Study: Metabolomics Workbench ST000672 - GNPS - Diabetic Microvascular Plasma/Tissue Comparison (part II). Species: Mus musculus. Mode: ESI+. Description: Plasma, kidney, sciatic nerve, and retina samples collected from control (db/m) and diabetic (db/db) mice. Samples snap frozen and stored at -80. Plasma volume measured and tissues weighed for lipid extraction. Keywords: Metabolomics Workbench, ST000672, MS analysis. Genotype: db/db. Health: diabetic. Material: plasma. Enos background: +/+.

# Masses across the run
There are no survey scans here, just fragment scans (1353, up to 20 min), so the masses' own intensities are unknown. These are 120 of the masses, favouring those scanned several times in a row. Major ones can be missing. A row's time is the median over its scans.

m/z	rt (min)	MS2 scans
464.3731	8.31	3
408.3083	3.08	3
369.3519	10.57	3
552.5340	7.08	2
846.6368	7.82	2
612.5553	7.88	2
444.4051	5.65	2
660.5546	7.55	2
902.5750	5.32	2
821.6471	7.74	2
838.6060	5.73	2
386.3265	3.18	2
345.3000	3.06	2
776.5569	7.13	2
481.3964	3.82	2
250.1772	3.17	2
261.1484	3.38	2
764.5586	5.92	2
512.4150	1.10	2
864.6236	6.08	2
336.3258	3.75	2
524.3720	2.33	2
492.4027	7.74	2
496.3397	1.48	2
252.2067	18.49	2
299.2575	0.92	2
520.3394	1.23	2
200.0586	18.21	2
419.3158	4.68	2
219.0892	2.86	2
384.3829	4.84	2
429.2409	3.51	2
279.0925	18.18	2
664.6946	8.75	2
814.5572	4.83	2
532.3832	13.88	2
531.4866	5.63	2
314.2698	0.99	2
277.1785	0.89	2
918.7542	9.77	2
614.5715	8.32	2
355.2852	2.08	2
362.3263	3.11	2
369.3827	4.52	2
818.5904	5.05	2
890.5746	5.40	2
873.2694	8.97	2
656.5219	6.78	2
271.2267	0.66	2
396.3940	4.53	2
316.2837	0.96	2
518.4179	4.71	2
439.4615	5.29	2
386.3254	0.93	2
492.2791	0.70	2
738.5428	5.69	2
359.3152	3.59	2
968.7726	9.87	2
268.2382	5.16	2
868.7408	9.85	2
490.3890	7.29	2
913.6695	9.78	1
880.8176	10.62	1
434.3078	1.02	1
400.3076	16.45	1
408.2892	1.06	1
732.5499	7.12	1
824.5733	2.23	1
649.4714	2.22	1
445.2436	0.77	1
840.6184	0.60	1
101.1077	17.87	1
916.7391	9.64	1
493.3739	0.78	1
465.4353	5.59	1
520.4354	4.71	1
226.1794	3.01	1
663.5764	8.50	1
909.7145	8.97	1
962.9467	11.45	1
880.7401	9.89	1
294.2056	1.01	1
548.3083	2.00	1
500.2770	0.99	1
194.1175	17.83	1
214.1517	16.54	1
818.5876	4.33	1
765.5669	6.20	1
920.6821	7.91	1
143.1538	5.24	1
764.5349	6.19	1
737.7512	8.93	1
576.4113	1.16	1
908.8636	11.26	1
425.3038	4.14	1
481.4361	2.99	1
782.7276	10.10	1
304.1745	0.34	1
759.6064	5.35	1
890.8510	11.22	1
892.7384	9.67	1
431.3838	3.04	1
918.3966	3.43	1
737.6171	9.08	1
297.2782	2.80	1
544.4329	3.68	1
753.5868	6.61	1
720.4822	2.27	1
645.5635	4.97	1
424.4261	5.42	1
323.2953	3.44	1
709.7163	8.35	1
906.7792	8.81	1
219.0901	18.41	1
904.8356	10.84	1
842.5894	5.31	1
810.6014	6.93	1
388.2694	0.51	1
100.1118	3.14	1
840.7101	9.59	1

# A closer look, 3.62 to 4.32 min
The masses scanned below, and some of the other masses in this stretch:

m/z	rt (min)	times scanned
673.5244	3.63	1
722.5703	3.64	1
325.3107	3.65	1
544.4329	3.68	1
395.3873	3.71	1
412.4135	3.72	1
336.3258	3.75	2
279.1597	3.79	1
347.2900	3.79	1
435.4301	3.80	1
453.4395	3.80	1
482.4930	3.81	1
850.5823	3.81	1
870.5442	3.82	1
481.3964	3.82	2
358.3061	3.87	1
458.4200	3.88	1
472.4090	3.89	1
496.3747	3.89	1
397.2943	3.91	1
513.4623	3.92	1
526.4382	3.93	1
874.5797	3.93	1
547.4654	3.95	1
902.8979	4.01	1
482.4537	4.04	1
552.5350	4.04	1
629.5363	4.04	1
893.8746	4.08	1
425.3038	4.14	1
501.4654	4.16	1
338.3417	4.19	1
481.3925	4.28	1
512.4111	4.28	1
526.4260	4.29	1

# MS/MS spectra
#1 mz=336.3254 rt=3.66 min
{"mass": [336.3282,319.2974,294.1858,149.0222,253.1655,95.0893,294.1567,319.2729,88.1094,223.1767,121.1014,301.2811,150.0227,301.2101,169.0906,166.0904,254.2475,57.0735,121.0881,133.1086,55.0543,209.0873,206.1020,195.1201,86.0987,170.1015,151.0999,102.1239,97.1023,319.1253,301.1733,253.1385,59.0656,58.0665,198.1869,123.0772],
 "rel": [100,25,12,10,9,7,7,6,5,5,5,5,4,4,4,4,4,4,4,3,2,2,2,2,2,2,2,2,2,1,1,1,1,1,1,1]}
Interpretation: Ion formula probably C22H42NO+. A better scan would help confirm this.

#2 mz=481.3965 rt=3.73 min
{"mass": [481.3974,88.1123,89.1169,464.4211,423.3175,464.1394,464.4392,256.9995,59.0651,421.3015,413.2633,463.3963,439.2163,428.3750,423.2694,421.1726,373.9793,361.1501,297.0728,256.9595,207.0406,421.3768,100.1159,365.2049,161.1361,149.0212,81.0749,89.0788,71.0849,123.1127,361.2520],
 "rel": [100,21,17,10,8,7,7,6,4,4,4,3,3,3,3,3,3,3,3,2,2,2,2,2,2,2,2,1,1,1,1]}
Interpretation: By mass alone: 88.1123 C5H14N+, 71.0849 C5H11+. No confident formula. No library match.

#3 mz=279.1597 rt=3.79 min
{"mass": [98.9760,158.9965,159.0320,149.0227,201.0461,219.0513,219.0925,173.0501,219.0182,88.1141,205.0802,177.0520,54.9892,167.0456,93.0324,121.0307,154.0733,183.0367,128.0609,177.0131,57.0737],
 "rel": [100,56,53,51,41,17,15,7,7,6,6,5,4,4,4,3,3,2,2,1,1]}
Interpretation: Ion formula probably C16H23O4+. Possibly formed in the source. Some main peaks are unassigned, so the spectrum may be mixed.

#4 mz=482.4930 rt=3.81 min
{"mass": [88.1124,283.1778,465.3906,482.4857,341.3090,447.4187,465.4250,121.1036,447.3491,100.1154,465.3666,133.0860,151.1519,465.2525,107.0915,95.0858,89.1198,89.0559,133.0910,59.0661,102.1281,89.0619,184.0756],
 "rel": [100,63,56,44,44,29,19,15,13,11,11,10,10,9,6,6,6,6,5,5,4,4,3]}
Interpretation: By mass alone: 95.0858 C7H11+, 88.1124 C5H14N+. No confident formula. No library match.

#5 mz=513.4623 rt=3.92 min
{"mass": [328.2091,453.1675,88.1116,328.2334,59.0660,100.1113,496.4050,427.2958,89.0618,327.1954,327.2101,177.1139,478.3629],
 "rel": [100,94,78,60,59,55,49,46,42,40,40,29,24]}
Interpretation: By mass alone: 100.1113 C6H14N+, 88.1116 C5H14N+. No confident formula. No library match.

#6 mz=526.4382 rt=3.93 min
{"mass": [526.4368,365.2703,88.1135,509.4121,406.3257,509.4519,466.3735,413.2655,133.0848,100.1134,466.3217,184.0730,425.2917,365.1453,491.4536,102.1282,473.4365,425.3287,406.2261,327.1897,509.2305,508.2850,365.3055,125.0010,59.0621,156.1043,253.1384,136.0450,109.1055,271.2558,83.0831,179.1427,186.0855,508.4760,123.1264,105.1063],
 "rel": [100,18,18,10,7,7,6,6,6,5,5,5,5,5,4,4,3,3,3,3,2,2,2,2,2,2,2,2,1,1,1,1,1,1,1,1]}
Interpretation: Neutral losses: NH3 to 509.4121. By mass alone: 102.1282 C6H16N+. No confident formula. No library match.

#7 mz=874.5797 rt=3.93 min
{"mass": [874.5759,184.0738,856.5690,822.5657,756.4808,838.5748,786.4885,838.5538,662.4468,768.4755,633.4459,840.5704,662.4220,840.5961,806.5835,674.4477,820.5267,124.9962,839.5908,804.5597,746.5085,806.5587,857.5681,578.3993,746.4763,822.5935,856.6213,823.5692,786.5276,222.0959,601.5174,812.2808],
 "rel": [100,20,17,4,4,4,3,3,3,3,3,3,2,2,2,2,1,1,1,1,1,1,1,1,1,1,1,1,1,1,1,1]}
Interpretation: Tentatively CCCCCCCCCCCCCCCCCC(=O)OCC(COP(=O)([O-])OCC[N+](C)(C)C)OC(=O)CCCC=CCC1C2CC(OO2)C1C=CC(CCCCC)OO or a related isomer (C46H84NO12P, [M+H]+). Confidence 0.56.
Fragment ions: m/z 184.0738 C5H15NO4P+; m/z 578.3993 C33H57NO5P+; m/z 662.4220 C30H65NO12P+; m/z 756.4808 C40H71NO10P+ loss of C6H14O2; m/z 786.4885 C41H73NO11P+ loss of C5H12O; m/z 806.5587 C42H81NO11P+ loss of C4H4O; m/z 856.5690 C46H83NO11P+ loss of H2O; m/z 874.5759 C46H85NO12P+ precursor

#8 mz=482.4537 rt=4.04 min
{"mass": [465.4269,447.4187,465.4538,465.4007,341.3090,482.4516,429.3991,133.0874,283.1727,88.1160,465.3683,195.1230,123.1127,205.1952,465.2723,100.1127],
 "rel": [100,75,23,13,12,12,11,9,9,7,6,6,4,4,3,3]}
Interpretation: Neutral losses: NH3 to 465.4269, H2O + NH3 to 447.4187. No confident formula. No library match.

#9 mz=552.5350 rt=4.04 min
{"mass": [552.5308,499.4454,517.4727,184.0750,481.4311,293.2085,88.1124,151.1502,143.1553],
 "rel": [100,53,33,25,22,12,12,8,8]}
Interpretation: By mass alone: 143.1553 C8H19N2+, 88.1124 C5H14N+. No confident formula. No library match.

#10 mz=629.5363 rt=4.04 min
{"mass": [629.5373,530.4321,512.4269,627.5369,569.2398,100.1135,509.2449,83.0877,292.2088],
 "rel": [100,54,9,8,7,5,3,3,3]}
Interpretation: Tentative formulas, best first: C37H73O7+ 0.27. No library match.

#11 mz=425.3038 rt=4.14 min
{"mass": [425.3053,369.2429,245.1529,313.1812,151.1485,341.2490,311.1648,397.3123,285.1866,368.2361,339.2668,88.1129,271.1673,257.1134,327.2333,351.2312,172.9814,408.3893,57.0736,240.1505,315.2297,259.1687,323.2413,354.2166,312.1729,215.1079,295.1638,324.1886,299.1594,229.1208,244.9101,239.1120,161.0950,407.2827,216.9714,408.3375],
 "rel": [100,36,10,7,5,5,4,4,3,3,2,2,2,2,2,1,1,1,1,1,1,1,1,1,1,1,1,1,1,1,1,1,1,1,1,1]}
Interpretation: Ion formula probably C28H41O3+. Confidence 0.87.
Fragment ions: m/z 151.1485 C11H19+; m/z 245.1529 C16H21O2+ loss of C12H20O; m/z 285.1866 C19H25O2+ loss of C9H16O; m/z 311.1648 C20H23O3+ loss of C8H18; m/z 313.1812 C20H25O3+ loss of C8H16; m/z 327.2333 C22H31O2+ loss of C6H10O; m/z 339.2668 C24H35O+ loss of C4H6O2; m/z 341.2490 C23H33O2+ loss of C5H8O; m/z 369.2429 C24H33O3+ loss of C4H8; m/z 397.3123 C27H41O2+ loss of CO; m/z 425.3053 C28H41O3+ precursor

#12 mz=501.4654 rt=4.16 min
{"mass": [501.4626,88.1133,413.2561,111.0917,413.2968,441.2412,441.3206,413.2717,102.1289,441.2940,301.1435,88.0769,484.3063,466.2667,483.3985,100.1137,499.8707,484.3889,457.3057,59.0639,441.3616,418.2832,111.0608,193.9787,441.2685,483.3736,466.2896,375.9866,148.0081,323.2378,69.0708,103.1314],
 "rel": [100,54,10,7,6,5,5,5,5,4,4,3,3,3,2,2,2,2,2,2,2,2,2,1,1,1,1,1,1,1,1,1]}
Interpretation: By mass alone: 111.0917 C6H11N2+, 102.1289 C6H16N+, 88.1133 C5H14N+, 88.0769 C4H10NO+. No confident formula. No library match.

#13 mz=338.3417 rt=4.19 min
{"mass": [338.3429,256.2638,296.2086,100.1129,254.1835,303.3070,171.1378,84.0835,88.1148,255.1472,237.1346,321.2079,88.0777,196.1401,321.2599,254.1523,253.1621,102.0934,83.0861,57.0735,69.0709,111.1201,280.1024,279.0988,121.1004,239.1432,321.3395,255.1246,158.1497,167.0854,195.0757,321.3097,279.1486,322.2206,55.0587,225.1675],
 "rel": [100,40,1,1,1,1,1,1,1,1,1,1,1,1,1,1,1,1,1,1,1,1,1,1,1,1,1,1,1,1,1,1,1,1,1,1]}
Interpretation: Ion C22H44NO+, likely [M+H]+ of C22H43NO; structure open. Confidence 0.93. Class: Fatty Acyls. A better scan would help confirm this.
Fragment ions: m/z 256.2638 C16H34NO+ loss of C6H10; m/z 338.3429 C22H44NO+ precursor

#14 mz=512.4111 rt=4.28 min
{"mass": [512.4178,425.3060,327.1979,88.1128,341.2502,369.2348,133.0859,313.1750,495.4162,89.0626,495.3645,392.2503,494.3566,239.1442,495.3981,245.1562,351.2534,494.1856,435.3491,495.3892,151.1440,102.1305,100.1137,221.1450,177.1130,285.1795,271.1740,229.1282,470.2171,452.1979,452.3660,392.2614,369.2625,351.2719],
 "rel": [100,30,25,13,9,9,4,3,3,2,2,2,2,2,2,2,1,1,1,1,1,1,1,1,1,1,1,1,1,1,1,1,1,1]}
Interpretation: Tentative formulas, best first: C33H54NO3+ 0.67. Top candidate: [M+H]+ of C33H53NO3. If C33H54NO3+: assigned ions: 425.3060 C28H41O3+, 341.2502 C23H33O2+, 327.1979 C21H27O3+, 239.1442 C17H19O+, 88.1128 C5H14N+. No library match.

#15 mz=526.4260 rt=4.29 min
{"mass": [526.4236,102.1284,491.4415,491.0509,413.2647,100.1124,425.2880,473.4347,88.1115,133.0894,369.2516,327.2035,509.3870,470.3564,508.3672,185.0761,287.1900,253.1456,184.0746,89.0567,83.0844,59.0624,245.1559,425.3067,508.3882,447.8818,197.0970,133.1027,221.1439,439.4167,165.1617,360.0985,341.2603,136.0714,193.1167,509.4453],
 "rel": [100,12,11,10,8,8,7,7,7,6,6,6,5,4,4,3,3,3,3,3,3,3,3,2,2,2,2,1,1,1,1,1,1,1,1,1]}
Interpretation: Ion C34H56NO3+, likely [M+H]+ of C34H55NO3; structure open.

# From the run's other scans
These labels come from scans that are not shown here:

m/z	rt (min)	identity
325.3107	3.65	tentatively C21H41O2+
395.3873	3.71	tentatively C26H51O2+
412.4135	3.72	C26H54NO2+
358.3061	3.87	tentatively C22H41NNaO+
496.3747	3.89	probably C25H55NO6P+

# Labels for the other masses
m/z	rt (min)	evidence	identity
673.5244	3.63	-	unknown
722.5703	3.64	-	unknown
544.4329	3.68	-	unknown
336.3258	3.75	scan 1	tentatively C22H42NO+
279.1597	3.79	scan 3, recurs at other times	tentatively C16H23O4+ (the spectrum may be mixed) (perhaps background, or a peak's tail)
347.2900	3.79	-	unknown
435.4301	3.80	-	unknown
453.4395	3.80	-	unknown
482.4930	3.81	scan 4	unknown
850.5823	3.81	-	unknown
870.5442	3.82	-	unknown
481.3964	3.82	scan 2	unknown
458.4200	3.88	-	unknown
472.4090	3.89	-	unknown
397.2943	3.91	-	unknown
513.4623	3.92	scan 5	unknown
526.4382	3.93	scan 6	unknown
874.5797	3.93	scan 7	tentatively CCCCCCCCCCCCCCCCCC(=O)OCC(COP(=O)([O-])OCC[N+](C)(C)C)OC(=O)CCCC=CCC1C2CC(OO2)C1C=CC(CCCCC)OO or an isomer, C46H84NO12P [M+H]+
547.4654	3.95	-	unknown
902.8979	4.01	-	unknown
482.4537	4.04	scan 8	unknown
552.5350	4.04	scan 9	unknown
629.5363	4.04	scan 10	unknown
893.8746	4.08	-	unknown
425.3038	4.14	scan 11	tentatively C28H41O3+
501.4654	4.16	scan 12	unknown
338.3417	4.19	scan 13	probably C22H43NO [M+H]+
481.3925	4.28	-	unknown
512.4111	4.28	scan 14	unknown
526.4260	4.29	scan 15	probably C34H55NO3 [M+H]+